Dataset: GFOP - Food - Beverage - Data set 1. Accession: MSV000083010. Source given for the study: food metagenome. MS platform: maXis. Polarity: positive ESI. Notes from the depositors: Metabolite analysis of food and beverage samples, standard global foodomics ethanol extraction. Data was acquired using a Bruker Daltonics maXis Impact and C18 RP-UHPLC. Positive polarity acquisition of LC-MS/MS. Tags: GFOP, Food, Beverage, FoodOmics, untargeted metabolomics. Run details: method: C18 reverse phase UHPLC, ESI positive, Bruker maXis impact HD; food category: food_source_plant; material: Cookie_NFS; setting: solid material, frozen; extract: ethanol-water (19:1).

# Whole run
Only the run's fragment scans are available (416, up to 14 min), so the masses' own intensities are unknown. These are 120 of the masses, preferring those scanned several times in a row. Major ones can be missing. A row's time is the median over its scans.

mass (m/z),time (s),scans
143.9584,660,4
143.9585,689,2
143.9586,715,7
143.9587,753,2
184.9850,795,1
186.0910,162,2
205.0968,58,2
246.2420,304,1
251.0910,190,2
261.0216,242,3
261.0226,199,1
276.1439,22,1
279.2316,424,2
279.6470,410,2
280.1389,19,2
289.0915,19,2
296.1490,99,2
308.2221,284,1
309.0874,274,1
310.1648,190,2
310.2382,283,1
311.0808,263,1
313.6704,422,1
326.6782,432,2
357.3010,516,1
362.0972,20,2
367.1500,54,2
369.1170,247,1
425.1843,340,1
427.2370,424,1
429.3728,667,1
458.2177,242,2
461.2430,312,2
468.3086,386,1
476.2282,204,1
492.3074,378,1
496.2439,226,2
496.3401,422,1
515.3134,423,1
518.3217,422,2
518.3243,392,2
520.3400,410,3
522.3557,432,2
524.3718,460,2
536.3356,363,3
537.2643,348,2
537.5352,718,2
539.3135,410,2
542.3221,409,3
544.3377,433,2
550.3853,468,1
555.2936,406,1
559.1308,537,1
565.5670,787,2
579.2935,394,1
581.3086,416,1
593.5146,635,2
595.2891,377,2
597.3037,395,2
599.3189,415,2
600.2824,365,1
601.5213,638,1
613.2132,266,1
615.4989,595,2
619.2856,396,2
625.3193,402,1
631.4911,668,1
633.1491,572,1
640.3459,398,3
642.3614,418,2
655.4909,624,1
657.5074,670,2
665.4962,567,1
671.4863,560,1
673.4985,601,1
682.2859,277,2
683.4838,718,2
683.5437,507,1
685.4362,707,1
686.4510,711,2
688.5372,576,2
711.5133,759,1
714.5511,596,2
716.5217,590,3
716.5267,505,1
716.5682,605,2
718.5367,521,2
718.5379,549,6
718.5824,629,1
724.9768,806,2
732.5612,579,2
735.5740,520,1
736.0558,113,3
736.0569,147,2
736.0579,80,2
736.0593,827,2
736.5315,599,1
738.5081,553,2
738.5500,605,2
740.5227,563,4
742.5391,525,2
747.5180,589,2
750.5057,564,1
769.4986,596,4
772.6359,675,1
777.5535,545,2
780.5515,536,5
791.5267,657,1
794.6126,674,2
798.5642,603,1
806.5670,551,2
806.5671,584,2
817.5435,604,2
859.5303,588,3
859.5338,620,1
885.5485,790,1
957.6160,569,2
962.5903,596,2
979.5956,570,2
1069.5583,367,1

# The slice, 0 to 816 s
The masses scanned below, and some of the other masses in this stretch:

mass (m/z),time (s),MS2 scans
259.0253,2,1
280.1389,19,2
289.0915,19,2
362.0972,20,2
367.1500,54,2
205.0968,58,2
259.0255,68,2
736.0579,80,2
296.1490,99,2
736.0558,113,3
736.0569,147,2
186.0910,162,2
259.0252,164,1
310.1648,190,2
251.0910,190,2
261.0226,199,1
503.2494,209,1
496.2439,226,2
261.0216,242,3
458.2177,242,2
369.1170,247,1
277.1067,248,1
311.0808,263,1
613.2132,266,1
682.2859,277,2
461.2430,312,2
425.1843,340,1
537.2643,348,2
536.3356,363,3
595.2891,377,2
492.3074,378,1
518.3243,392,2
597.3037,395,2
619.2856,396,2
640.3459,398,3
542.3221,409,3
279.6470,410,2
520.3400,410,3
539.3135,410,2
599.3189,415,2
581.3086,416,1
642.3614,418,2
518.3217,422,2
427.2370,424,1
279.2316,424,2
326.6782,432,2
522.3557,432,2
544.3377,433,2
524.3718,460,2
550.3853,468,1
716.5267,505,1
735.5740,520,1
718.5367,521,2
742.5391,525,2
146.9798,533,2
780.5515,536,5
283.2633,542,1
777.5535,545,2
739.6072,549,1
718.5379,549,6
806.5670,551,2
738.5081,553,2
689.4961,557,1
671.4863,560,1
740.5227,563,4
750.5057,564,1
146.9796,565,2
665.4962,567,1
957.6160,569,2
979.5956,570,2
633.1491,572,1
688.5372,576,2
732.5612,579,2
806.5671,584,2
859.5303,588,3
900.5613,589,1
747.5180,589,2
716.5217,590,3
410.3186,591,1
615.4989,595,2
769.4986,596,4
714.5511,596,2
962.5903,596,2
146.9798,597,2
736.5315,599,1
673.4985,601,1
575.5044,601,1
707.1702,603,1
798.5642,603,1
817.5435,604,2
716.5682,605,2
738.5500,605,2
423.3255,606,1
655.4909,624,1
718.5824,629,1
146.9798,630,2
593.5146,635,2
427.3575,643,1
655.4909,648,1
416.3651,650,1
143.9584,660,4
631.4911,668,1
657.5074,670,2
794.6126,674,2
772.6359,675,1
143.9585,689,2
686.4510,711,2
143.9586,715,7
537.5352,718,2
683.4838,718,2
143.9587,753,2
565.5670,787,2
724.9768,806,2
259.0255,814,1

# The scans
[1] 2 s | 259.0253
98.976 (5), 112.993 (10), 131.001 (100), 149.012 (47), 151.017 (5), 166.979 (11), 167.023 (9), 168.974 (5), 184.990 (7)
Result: Likely metal adduct ion. (p = 0.82)

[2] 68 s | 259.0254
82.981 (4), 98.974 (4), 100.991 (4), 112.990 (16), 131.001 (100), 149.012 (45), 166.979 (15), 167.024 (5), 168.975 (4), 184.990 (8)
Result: Likely metal adduct ion. (p = 0.82)

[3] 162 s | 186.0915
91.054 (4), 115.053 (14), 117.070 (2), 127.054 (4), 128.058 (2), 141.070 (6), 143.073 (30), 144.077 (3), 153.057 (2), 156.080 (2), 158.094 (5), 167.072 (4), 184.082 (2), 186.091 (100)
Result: Likely formula C12H11NO ([M+H]+, ion C12H12NO+). (p = 0.97).
Peak formulas, by exact mass:
  91.054 = C7H7+ loss of C5H5NO
  115.053 = C9H7+ loss of C3H5NO
  117.070 = C9H9+ loss of C3H3NO
  127.054 = C10H7+ loss of C2H5NO
  141.070 = C11H9+ loss of CH3NO
  143.073 = C10H9N+•
  156.080 = C11H10N+ loss of CH2O
  167.072 = C12H9N+•
  186.091 = C12H12NO+ (precursor)

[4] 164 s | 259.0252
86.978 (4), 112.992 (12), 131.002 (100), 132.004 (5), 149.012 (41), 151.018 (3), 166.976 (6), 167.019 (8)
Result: Likely metal adduct ion. (p = 0.82)

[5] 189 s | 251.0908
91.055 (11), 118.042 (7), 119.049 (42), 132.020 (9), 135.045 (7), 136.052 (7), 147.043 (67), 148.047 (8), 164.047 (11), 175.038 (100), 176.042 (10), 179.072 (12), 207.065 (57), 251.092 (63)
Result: Composition C13H15O5+; not identified further. (p = 1.00). Likely class: Cinnamic acids and derivatives.
Peak formulas, by exact mass:
  91.055 = C7H7+ loss of C6H8O5
  119.049 = C8H7O+ loss of C5H8O4
  147.043 = C9H7O2+ loss of C4H8O3
  164.047 = C9H8O3+•
  175.038 = C10H7O3+ loss of C3H8O2
  207.065 = C11H11O4+ loss of C2H4O
  251.092 = C13H15O5+ (precursor)

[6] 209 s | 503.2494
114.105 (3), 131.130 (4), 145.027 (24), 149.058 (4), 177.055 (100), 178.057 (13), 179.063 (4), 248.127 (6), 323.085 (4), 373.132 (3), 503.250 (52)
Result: Likely formula C25H34N4O7 ([M+H]+, ion C25H35N4O7+). (p = 0.91).
Peak formulas, by exact mass:
  131.130 = C5H15N4+
  177.055 = C10H9O3+
  503.250 = C25H35N4O7+ (precursor)
Chance of each structure for C25H34N4O7 [M+H]+:
  COc1cc(C(O)C(CO)Oc2ccc(C=CC(=O)NCCCCNC(=N)N)cc2OC)ccc1O (in silico), p=0.20
  other, p=0.80

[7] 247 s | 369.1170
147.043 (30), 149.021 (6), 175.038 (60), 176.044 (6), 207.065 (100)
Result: Composition C17H21O9+; not identified further. (p = 0.99). Likely class: Cinnamic acids and derivatives.
Peak formulas, by exact mass:
  147.043 = C9H7O2+
  175.038 = C10H7O3+ loss of C7H14O6
  207.065 = C11H11O4+ loss of C6H10O5
Chance of each structure for C17H22O10 [M+H-H2O]+:
  Sinapoylhexoside, COc1cc(C=CC(=O)OC2OC(CO)C(O)C(O)C2O)cc(OC)c1O, p=0.23
  COc1cc(C=CC(=O)OCC2OC(O)C(O)C(O)C2O)cc(OC)c1O, p=0.03
  other, p=0.74

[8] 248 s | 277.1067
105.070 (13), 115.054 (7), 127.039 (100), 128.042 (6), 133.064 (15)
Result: Likely formula C15H16O5 ([M+H]+, ion C15H17O5+). (p = 1.00).
Peak formulas, by exact mass:
  105.070 = C8H9+ loss of C7H8O5
  115.054 = C9H7+ loss of C6H10O5
  127.039 = C6H7O3+ loss of C9H10O2
  133.064 = C9H9O+ loss of C6H8O4

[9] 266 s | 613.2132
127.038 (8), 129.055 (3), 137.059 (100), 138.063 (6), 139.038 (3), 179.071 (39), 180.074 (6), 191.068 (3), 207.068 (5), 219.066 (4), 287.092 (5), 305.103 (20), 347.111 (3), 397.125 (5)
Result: Level 3: C28H36O15 | [M+H]+ | Neohesperidin dihydrochalcone or isomer | COc1ccc(CCC(=O)c2c(O)cc(OC3OC(CO)C(O)C(O)C3OC3OC(C)C(O)C(O)C3O)cc2O)cc1O. (Flavonoids).
Peak formulas, by exact mass:
  129.055 = C6H9O3+
  137.059 = C8H9O2+
  179.071 = C10H11O3+
  219.066 = C12H11O4+
  287.092 = C16H15O5+
  305.103 = C16H17O6+
  347.111 = C18H19O7+

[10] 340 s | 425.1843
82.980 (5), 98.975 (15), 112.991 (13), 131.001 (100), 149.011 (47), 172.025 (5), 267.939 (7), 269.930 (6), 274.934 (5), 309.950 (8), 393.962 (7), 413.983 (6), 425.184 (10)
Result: Tentative formulas, best first: C21H30ClN2O5+ 0.09.

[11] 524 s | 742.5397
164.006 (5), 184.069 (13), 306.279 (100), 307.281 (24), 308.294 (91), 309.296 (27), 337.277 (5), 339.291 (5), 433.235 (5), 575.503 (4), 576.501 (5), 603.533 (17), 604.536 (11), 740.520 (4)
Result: Ion formula probably C41H77NO8P+. (p = 0.68). Likely class: Glycerophospholipids.
Peak formulas, by exact mass:
  306.279 = C20H36NO+
  308.294 = C20H38NO+
  339.291 = C21H39O3+
  433.235 = C21H38O7P+
  575.503 = C37H67O4+ loss of C4H10NO4P
  576.501 = C36H66NO4+ loss of C5H11O4P
  603.533 = C39H71O4+ loss of C2H6NO4P

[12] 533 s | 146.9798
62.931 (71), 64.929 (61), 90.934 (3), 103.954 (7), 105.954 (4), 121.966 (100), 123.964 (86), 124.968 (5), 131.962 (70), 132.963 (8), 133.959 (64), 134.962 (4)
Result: Likely inorganic or metal-containing ion. (p = 0.80)

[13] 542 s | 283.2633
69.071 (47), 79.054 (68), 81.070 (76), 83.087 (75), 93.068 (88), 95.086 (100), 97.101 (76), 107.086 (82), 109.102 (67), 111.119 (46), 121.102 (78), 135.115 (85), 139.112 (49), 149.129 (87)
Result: Ion formula probably C18H35O2+. The call may need more than this one scan. (p = 0.67).
Peak formulas, by exact mass:
  69.071 = C5H9+
  79.054 = C6H7+
  81.070 = C6H9+
  95.086 = C7H11+ loss of C11H24O2
  97.101 = C7H13+ loss of C11H22O2
  107.086 = C8H11+
  121.102 = C9H13+
  139.112 = C9H15O+ loss of C9H20O

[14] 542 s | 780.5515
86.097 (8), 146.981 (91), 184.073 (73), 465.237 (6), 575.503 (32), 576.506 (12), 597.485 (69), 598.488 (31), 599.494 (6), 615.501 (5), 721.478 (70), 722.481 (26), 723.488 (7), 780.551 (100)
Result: Likely formula C42H80NO8P ([M+Na]+, ion C42H80NNaO8P+). (p = 0.74). Likely class: Glycerophospholipids.
Peak formulas, by exact mass:
  86.097 = C5H12N+
  146.981 = C2H5NaO4P+
  465.237 = C23H39NaO6P+
  721.478 = C39H71NaO8P+ loss of C3H9N
  780.551 = C42H80NNaO8P+ (precursor)

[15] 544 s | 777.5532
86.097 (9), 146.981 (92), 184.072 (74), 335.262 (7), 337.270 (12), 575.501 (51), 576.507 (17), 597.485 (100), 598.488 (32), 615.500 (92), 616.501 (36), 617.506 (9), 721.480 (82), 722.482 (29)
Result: Losses from the precursor: C6H10O5 to 615.500. Fragments with one fitting formula: 86.097 C5H12N+.

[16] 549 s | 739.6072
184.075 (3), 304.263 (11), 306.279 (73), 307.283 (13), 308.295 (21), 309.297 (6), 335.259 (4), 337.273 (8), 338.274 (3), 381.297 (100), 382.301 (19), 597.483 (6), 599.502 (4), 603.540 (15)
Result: Ion formula probably C42H84NaO8+.

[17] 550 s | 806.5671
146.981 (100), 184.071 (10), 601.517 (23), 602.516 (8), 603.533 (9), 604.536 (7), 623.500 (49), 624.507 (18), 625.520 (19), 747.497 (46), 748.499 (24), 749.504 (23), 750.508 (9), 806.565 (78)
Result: Ion formula probably C44H82NNaO8P+. (p = 0.74).
Peak formulas, by exact mass:
  146.981 = C2H5NaO4P+
  602.516 = C38H68NO4+
  624.507 = C35H72NNaO4P+ loss of C9H10O4
  747.497 = C41H73NaO8P+ loss of C3H9N
  748.499 = C41H74NaO8P+•
  806.565 = C44H82NNaO8P+ (precursor)

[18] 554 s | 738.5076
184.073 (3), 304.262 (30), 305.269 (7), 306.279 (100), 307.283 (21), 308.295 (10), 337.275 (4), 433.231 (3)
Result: Likely formula C41H72NO8P ([M+H]+, ion C41H73NO8P+). (p = 0.80). Likely class: Glycerophospholipids.
Peak formulas, by exact mass:
  304.262 = C20H34NO+
  305.269 = C17H37O4+
  306.279 = C20H36NO+
  308.295 = C20H38NO+
  337.275 = C21H37O3+
Chance of each structure for C41H72NO8P [M+H]+:
  CCC=CCC=CCC=CCCCCCCCC(=O)OCC(O)COP(=O)(O)OCCNC(=O)CCCCCCCC=CCC=CCCCCC, p=0.50
  other, p=0.50

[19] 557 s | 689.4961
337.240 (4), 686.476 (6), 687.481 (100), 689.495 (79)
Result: Ion formula probably C39H70NaO8+. This ion alone may not settle the call.

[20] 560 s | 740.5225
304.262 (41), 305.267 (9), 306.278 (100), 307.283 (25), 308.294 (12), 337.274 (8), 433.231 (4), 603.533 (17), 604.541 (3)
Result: [M+H]+ of C41H74NO8P; a weak lead is LNAPE 18:2/N-18:2, CCCCCC=CCC=CCCCCCCCC(=O)NCCOP(=O)(O)OCC(O)COC(=O)CCCCCCCC=CCC=CCCCCC or something close to it. (p = 0.53).
Peak formulas, by exact mass:
  306.278 = C20H36NO+
  308.294 = C20H38NO+
  337.274 = C21H37O3+
  603.533 = C39H71O4+ loss of C2H4NO4P

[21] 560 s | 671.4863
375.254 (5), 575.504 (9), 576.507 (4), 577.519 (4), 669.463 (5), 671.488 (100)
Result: Ion formula probably C39H68NaO7+. (p = 0.90).
Peak formulas, by exact mass:
  375.254 = C23H35O4+
  671.488 = C39H68NaO7+ (precursor)

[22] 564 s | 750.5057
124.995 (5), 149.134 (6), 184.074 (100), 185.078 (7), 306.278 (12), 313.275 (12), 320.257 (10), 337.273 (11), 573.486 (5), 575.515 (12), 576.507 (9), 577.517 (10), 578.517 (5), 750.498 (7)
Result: Fragments are those of a phosphatidylcholine. Mass fits PC 34:6, C42H72NO8P, as [M+H]+. Only the total of carbons and double bonds is known.
Peak formulas, by exact mass:
  184.074 = C5H15NO4P+
  306.278 = C20H36NO+
  313.275 = C19H37O3+
  320.257 = C20H34NO2+
  337.273 = C21H37O3+
  573.486 = C37H65O4+ loss of C5H8NO4P
  577.517 = C37H69O4+ loss of C5H4NO4P

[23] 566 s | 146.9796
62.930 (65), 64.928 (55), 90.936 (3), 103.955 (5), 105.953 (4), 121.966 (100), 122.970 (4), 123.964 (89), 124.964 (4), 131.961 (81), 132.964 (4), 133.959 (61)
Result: Likely inorganic or metal-containing ion. (p = 0.80)

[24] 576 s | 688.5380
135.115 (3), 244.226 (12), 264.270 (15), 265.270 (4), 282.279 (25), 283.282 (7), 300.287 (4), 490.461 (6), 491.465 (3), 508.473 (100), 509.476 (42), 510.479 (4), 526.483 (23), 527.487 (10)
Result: Tentatively the lipid HexCer 32:1;O3 (C38H73NO9, [M+H]+). (p = 0.55).
Peak formulas, by exact mass:
  244.226 = C14H30NO2+
  264.270 = C18H34N+
  282.279 = C18H36NO+
  490.461 = C32H60NO2+ loss of C6H14O7
  508.473 = C32H62NO3+ loss of C6H12O6
  526.483 = C32H64NO4+ loss of C6H10O5

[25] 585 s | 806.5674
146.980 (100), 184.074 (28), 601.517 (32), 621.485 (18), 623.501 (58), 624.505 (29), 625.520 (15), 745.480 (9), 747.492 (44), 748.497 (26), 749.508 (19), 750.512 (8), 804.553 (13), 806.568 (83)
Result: Ion formula probably C44H82NNaO8P+. (p = 0.74). Likely class: Glycerophospholipids.
Peak formulas, by exact mass:
  625.520 = C41H69O4+
  747.492 = C41H73NaO8P+ loss of C3H9N
  749.508 = C41H75NaO8P+ loss of C3H7N
  806.568 = C44H82NNaO8P+ (precursor)

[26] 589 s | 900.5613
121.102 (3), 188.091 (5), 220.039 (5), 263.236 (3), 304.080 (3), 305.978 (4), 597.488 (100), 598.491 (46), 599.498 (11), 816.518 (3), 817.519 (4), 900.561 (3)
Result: Composition C47H83NO13P+; not identified further. (p = 0.98). Likely class: Glycerophospholipids.
Peak formulas, by exact mass:
  188.091 = C8H14NO4+
  817.519 = C43H78O12P+ loss of C4H5NO
  900.561 = C47H83NO13P+ (precursor)

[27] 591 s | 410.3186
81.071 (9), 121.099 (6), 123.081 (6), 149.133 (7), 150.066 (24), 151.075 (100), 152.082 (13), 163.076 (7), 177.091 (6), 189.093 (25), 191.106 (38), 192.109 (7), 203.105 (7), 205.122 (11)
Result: Fragments with one fitting formula: 152.082 C7H10N3O+, 149.133 C11H17+, 123.081 C8H11O+.

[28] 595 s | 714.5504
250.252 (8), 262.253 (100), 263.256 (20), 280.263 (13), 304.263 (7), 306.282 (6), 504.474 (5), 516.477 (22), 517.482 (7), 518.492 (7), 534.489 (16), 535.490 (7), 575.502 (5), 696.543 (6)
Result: Tentatively the lipid HexCer 34:2;O3 (C40H75NO9, [M+H]+). (p = 0.52).
Peak formulas, by exact mass:
  250.252 = C17H32N+
  262.253 = C18H32N+
  280.263 = C18H34NO+
  304.263 = C20H34NO+
  516.477 = C34H62NO2+ loss of C6H14O7
  518.492 = C34H64NO2+ loss of C6H12O7
  534.489 = C34H64NO3+ loss of C6H12O6
  575.502 = C37H67O4+ loss of C3H9NO5
  696.543 = C40H74NO8+ loss of H2O

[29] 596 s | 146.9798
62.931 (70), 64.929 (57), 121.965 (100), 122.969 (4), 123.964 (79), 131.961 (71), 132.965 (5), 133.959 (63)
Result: Likely inorganic or metal-containing ion. (p = 0.80)

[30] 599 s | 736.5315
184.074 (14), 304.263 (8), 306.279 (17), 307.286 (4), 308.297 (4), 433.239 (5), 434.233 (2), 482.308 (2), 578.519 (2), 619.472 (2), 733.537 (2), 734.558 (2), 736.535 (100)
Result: Comes out with scan 28, and the two masses fit one molecule, C40H75NO9, as [M+H]+ there and [M+Na]+ here. From this scan alone: Level 3: PC O-34:6 | C42H74NO7P | [M+H]+.
Peak formulas, by exact mass:
  184.074 = C5H15NO4P+
  304.263 = C20H34NO+
  306.279 = C20H36NO+
  433.239 = C24H36NO4P+•
  736.535 = C42H75NO7P+ (precursor)

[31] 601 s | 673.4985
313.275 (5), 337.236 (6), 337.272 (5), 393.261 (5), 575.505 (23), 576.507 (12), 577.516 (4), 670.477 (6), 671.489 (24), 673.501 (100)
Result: Ion formula probably C39H70NaO7+. A better scan would help confirm this.

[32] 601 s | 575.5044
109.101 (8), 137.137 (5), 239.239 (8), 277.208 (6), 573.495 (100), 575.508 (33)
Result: Ion formula probably C37H67O4+. A better scan would help confirm this. Much of the strong signal is not assigned to this ion.

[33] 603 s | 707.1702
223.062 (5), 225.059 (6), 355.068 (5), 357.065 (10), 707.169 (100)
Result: Likely siloxane background ion. A better scan would help confirm this. (p = 0.93)

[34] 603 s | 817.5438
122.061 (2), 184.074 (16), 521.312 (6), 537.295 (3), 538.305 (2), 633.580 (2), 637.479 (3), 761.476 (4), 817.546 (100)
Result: Losses from the precursor: C6H12O6 to 637.479. Fragments with one fitting formula: 122.061 C7H8NO+.

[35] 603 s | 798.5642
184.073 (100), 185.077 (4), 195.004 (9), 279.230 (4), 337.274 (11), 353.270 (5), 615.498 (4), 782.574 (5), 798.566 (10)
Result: Likely formula C44H80NO9P ([M+H]+, ion C44H81NO9P+). (p = 0.80). Likely class: Glycerophospholipids.
Peak formulas, by exact mass:
  184.073 = C5H15NO4P+
  337.274 = C21H37O3+
  353.270 = C21H37O4+
  798.566 = C44H81NO9P+ (precursor)

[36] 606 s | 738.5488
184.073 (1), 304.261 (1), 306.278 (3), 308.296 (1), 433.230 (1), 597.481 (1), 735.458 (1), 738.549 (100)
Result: Lipid HexCer 34:1;O3 (C40H77NO9, [M+Na]+); chains and positions are not fixed. This ion alone may not settle the call. (p = 0.92).
Peak formulas, by exact mass:
  304.261 = C18H35NNaO+
  308.296 = C20H38NO+
  738.549 = C40H77NNaO9+ (precursor)

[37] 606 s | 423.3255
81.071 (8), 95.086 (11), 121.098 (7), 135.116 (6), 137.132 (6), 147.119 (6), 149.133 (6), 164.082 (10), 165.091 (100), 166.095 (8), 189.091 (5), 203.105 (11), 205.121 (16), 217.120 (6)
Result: Composition C29H43O2+; not identified further. (p = 0.98). Likely class: Prenol lipids. A better scan would help confirm this.
Peak formulas, by exact mass:
  95.086 = C7H11+
  135.116 = C10H15+
  137.132 = C10H17+
  149.133 = C11H17+
  165.091 = C10H13O2+
  189.091 = C12H13O2+
Chance of each structure:
  CC(C)=CCCC(C)=CC=CC(C)=CCCC1(C)CCc2c(C)c(O)c(C)c(C)c2O1 as [M+H]+, p=0.20
  Vatiquinone, CC(C)=CCCC(C)=CCCC(C)=CCCC(C)(O)CCC1=C(C)C(=O)C(C)=C(C)C1=O as [M+H-H2O]+, p=0.19
  other, p=0.61

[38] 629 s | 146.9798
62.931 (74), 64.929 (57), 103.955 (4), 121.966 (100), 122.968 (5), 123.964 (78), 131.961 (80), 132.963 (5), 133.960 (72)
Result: Likely inorganic or metal-containing ion. (p = 0.80)

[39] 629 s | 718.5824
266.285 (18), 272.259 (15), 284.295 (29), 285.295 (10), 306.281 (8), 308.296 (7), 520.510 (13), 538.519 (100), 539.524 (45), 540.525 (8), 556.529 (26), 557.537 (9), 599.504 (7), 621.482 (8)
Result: Likely the lipid HexCer 34:0;O3 (C40H79NO9, [M+H]+). (p = 0.75).
Peak formulas, by exact mass:
  266.285 = C18H36N+
  272.259 = C16H34NO2+
  284.295 = C18H38NO+
  306.281 = C20H36NO+
  308.296 = C20H38NO+
  520.510 = C34H66NO2+ loss of C6H14O7
  538.519 = C34H68NO3+ loss of C6H12O6
  556.529 = C34H70NO4+ loss of C6H10O5
  599.504 = C39H67O4+

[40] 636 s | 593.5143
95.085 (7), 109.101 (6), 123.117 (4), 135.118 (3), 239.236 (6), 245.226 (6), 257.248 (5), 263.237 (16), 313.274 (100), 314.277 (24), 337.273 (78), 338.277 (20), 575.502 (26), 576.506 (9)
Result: Ion formula probably C37H69O5+.
Peak formulas, by exact mass:
  95.085 = C7H11+
  109.101 = C8H13+
  123.117 = C9H15+
  239.236 = C16H31O+
  245.226 = C18H29+
  257.248 = C16H33O2+
  263.237 = C18H31O+
  313.274 = C19H37O3+
  337.273 = C21H37O3+
  575.502 = C37H67O4+ loss of H2O

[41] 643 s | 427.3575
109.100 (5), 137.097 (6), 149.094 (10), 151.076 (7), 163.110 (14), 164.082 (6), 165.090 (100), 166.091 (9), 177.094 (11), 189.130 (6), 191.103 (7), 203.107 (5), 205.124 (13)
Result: Ion formula probably C29H47O2+. The call may need more than this one scan. (p = 0.78).
Peak formulas, by exact mass:
  109.100 = C8H13+
  137.097 = C9H13O+
  151.076 = C9H11O2+
  165.090 = C10H13O2+
  203.107 = C13H15O2+
Chance of each structure for C29H46O2 [M+H]+:
  Stigmast-4-ene-3,6-dione, CCC(CCC(C)C1CCC2C3CC(=O)C4=CC(=O)CCC4(C)C3CCC12C)C(C)C, p=0.28
  CCC(CCC(C)C1CCC2(C)C1CCC1C2CC(=O)C2=CC(=O)CCC21C)C(C)C, p=0.04
  other, p=0.68

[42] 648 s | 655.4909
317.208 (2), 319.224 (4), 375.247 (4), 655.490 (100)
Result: Ion formula probably C39H68NaO6+. (p = 0.73).
Peak formulas, by exact mass:
  317.208 = C18H30NaO3+
  319.224 = C18H32NaO3+
  655.490 = C39H68NaO6+ (precursor)

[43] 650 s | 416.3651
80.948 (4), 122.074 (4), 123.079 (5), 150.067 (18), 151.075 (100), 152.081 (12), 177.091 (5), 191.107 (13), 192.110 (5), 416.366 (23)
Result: Tentative formulas, best first: C24H51NO2P+ 0.12.

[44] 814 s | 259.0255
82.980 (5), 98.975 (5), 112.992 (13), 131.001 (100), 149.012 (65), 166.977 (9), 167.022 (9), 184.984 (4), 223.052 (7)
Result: Likely metal adduct ion. (p = 0.82)

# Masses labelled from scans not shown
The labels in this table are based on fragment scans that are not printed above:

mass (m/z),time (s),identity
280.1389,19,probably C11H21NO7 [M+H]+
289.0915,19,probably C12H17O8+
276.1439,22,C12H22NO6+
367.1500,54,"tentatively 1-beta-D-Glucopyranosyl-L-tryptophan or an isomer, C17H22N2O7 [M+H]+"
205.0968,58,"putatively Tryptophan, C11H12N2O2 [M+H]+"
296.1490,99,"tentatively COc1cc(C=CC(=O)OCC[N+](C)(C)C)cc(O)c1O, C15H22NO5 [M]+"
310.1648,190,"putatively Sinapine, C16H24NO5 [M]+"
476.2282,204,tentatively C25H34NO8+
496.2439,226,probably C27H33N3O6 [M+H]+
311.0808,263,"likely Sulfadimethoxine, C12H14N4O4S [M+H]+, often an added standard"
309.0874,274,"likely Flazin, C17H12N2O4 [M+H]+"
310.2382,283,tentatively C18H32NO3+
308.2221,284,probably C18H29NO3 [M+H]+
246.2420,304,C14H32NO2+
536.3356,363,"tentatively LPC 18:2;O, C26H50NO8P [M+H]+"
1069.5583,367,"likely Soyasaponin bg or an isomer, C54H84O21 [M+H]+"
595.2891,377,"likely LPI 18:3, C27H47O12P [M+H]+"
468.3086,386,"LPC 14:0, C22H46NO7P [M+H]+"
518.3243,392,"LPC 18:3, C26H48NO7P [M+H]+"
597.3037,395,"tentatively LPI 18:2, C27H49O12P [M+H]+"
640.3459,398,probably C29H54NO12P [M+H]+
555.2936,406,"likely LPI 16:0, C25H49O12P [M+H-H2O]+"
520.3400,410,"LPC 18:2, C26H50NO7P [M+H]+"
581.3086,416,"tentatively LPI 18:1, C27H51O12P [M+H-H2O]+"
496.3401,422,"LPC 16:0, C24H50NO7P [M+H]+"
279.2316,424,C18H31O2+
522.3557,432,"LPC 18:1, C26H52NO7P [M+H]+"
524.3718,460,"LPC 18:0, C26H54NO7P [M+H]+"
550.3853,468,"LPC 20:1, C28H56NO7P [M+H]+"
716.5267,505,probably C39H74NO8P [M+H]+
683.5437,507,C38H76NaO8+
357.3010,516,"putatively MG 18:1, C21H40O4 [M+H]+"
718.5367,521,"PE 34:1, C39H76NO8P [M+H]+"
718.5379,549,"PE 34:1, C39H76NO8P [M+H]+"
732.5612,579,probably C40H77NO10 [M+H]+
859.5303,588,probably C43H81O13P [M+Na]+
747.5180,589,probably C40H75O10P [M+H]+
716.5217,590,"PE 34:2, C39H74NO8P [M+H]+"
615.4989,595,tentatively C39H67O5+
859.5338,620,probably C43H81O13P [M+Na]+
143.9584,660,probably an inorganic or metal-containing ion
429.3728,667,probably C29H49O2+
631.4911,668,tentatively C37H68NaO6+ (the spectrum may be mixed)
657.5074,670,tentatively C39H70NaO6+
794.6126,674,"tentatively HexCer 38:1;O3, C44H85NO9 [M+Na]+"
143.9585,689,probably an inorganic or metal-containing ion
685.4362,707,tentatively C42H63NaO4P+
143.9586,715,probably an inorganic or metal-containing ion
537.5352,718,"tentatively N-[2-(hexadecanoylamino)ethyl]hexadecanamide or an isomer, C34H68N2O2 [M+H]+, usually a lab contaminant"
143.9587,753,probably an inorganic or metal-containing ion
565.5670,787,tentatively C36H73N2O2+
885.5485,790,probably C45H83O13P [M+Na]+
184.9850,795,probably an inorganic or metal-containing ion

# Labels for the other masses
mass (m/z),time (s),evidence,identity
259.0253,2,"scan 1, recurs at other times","probably a metal adduct ion (perhaps background, or a peak's tail)"
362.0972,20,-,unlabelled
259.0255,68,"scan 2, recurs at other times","probably a metal adduct ion (perhaps background, or a peak's tail)"
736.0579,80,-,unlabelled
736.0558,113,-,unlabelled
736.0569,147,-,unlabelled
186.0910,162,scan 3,probably C12H11NO [M+H]+
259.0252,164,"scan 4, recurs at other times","probably a metal adduct ion (perhaps background, or a peak's tail)"
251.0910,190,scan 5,C13H15O5+
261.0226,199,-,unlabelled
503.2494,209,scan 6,probably C25H34N4O7 [M+H]+
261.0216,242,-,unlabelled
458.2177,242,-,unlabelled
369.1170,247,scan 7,C17H21O9+
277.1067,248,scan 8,probably C15H16O5 [M+H]+
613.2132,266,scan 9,"tentatively Neohesperidin dihydrochalcone or an isomer, C28H36O15 [M+H]+"
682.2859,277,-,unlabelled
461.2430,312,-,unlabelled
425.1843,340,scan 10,unlabelled
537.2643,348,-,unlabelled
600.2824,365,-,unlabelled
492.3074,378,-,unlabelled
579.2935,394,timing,probably [M+H-H2O]+ of the molecule that gives 597.3037 (tentatively LPI 18:2)
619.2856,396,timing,probably [M+Na]+ of the molecule that gives 597.3037 (tentatively LPI 18:2)
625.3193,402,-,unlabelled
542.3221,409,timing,probably [M+Na]+ of the molecule that gives 520.3400 (LPC 18:2)
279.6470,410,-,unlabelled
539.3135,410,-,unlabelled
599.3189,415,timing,probably [M+H]+ of the molecule that gives 581.3086 (tentatively LPI 18:1)
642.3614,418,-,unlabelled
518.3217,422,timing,probably [M+Na]+ of the molecule that gives 496.3401 (LPC 16:0)
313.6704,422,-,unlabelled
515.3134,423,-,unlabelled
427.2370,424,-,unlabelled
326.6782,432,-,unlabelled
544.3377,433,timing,probably [M+Na]+ of the molecule that gives 522.3557 (LPC 18:1)
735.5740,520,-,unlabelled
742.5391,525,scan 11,tentatively C41H77NO8P+
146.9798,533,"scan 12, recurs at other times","probably an inorganic or metal-containing ion (perhaps background, or a peak's tail)"
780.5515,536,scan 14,probably C42H80NO8P [M+Na]+
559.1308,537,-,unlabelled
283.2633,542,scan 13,tentatively C18H35O2+
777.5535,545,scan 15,unlabelled
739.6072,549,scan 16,tentatively C42H84NaO8+
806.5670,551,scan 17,tentatively C44H82NNaO8P+
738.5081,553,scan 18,probably C41H72NO8P [M+H]+
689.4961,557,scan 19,tentatively C39H70NaO8+
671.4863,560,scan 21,tentatively C39H68NaO7+
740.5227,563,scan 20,"tentatively LNAPE 18:2/N-18:2 or an isomer, C41H74NO8P [M+H]+"
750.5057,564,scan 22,"PC 34:6, C42H72NO8P [M+H]+"
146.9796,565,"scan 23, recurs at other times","probably an inorganic or metal-containing ion (perhaps background, or a peak's tail)"
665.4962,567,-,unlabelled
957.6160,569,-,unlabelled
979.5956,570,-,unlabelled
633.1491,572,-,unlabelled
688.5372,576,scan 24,"tentatively HexCer 32:1;O3, C38H73NO9 [M+H]+"
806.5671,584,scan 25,tentatively C44H82NNaO8P+
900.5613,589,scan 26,C47H83NO13P+
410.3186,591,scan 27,unlabelled
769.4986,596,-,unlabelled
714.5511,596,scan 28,"tentatively HexCer 34:2;O3, C40H75NO9 [M+H]+"
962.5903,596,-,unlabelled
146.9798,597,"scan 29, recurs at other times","probably an inorganic or metal-containing ion (perhaps background, or a peak's tail)"
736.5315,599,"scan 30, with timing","PC O-34:6, C42H74NO7P [M+H]+, though it may just be [M+Na]+ of the molecule that gives 714.5511 (tentatively HexCer 34:2;O3)"
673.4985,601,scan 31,tentatively C39H70NaO7+
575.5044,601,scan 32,tentatively C37H67O4+ (the spectrum may be mixed)
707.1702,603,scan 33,probably a siloxane background ion
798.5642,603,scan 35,probably C44H80NO9P [M+H]+
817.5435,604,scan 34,unlabelled
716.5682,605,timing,probably [M+H]+ of the molecule that gives 738.5500 (likely HexCer 34:1;O3)
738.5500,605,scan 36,"likely HexCer 34:1;O3, C40H77NO9 [M+Na]+"
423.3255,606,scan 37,probably C29H43O2+
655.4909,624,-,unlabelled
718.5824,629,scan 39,"likely HexCer 34:0;O3, C40H79NO9 [M+H]+"
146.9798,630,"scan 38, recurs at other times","probably an inorganic or metal-containing ion (perhaps background, or a peak's tail)"
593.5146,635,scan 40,tentatively C37H69O5+
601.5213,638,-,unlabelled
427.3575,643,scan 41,tentatively C29H47O2+
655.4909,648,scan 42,tentatively C39H68NaO6+
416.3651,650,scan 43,unlabelled
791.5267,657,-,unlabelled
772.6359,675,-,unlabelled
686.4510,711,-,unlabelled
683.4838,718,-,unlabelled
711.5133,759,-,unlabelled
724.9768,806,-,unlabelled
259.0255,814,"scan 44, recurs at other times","probably a metal adduct ion (perhaps background, or a peak's tail)"
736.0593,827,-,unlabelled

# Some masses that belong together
- At 395 s, 3 masses probably come from one molecule, tentatively LPI 18:2 (C27H49O12P): 597.3037 [M+H]+, 619.2856 [M+Na]+ and 579.2935 [M+H-H2O]+.
- At 410 s, 2 masses probably come from one molecule, LPC 18:2 (C26H50NO7P): 520.3400 [M+H]+ and 542.3221 [M+Na]+.
- At 416 s, 2 masses probably come from one molecule, tentatively LPI 18:1 (C27H51O12P): 581.3086 [M+H-H2O]+ and 599.3189 [M+H]+.
- At 422 s, 2 masses probably come from one molecule, LPC 16:0 (C24H50NO7P): 496.3401 [M+H]+ and 518.3217 [M+Na]+.
- At 432 s, 2 masses probably come from one molecule, LPC 18:1 (C26H52NO7P): 522.3557 [M+H]+ and 544.3377 [M+Na]+.
- At 605 s, 2 masses probably come from one molecule, likely HexCer 34:1;O3 (C40H77NO9): 738.5500 [M+Na]+ and 716.5682 [M+H]+.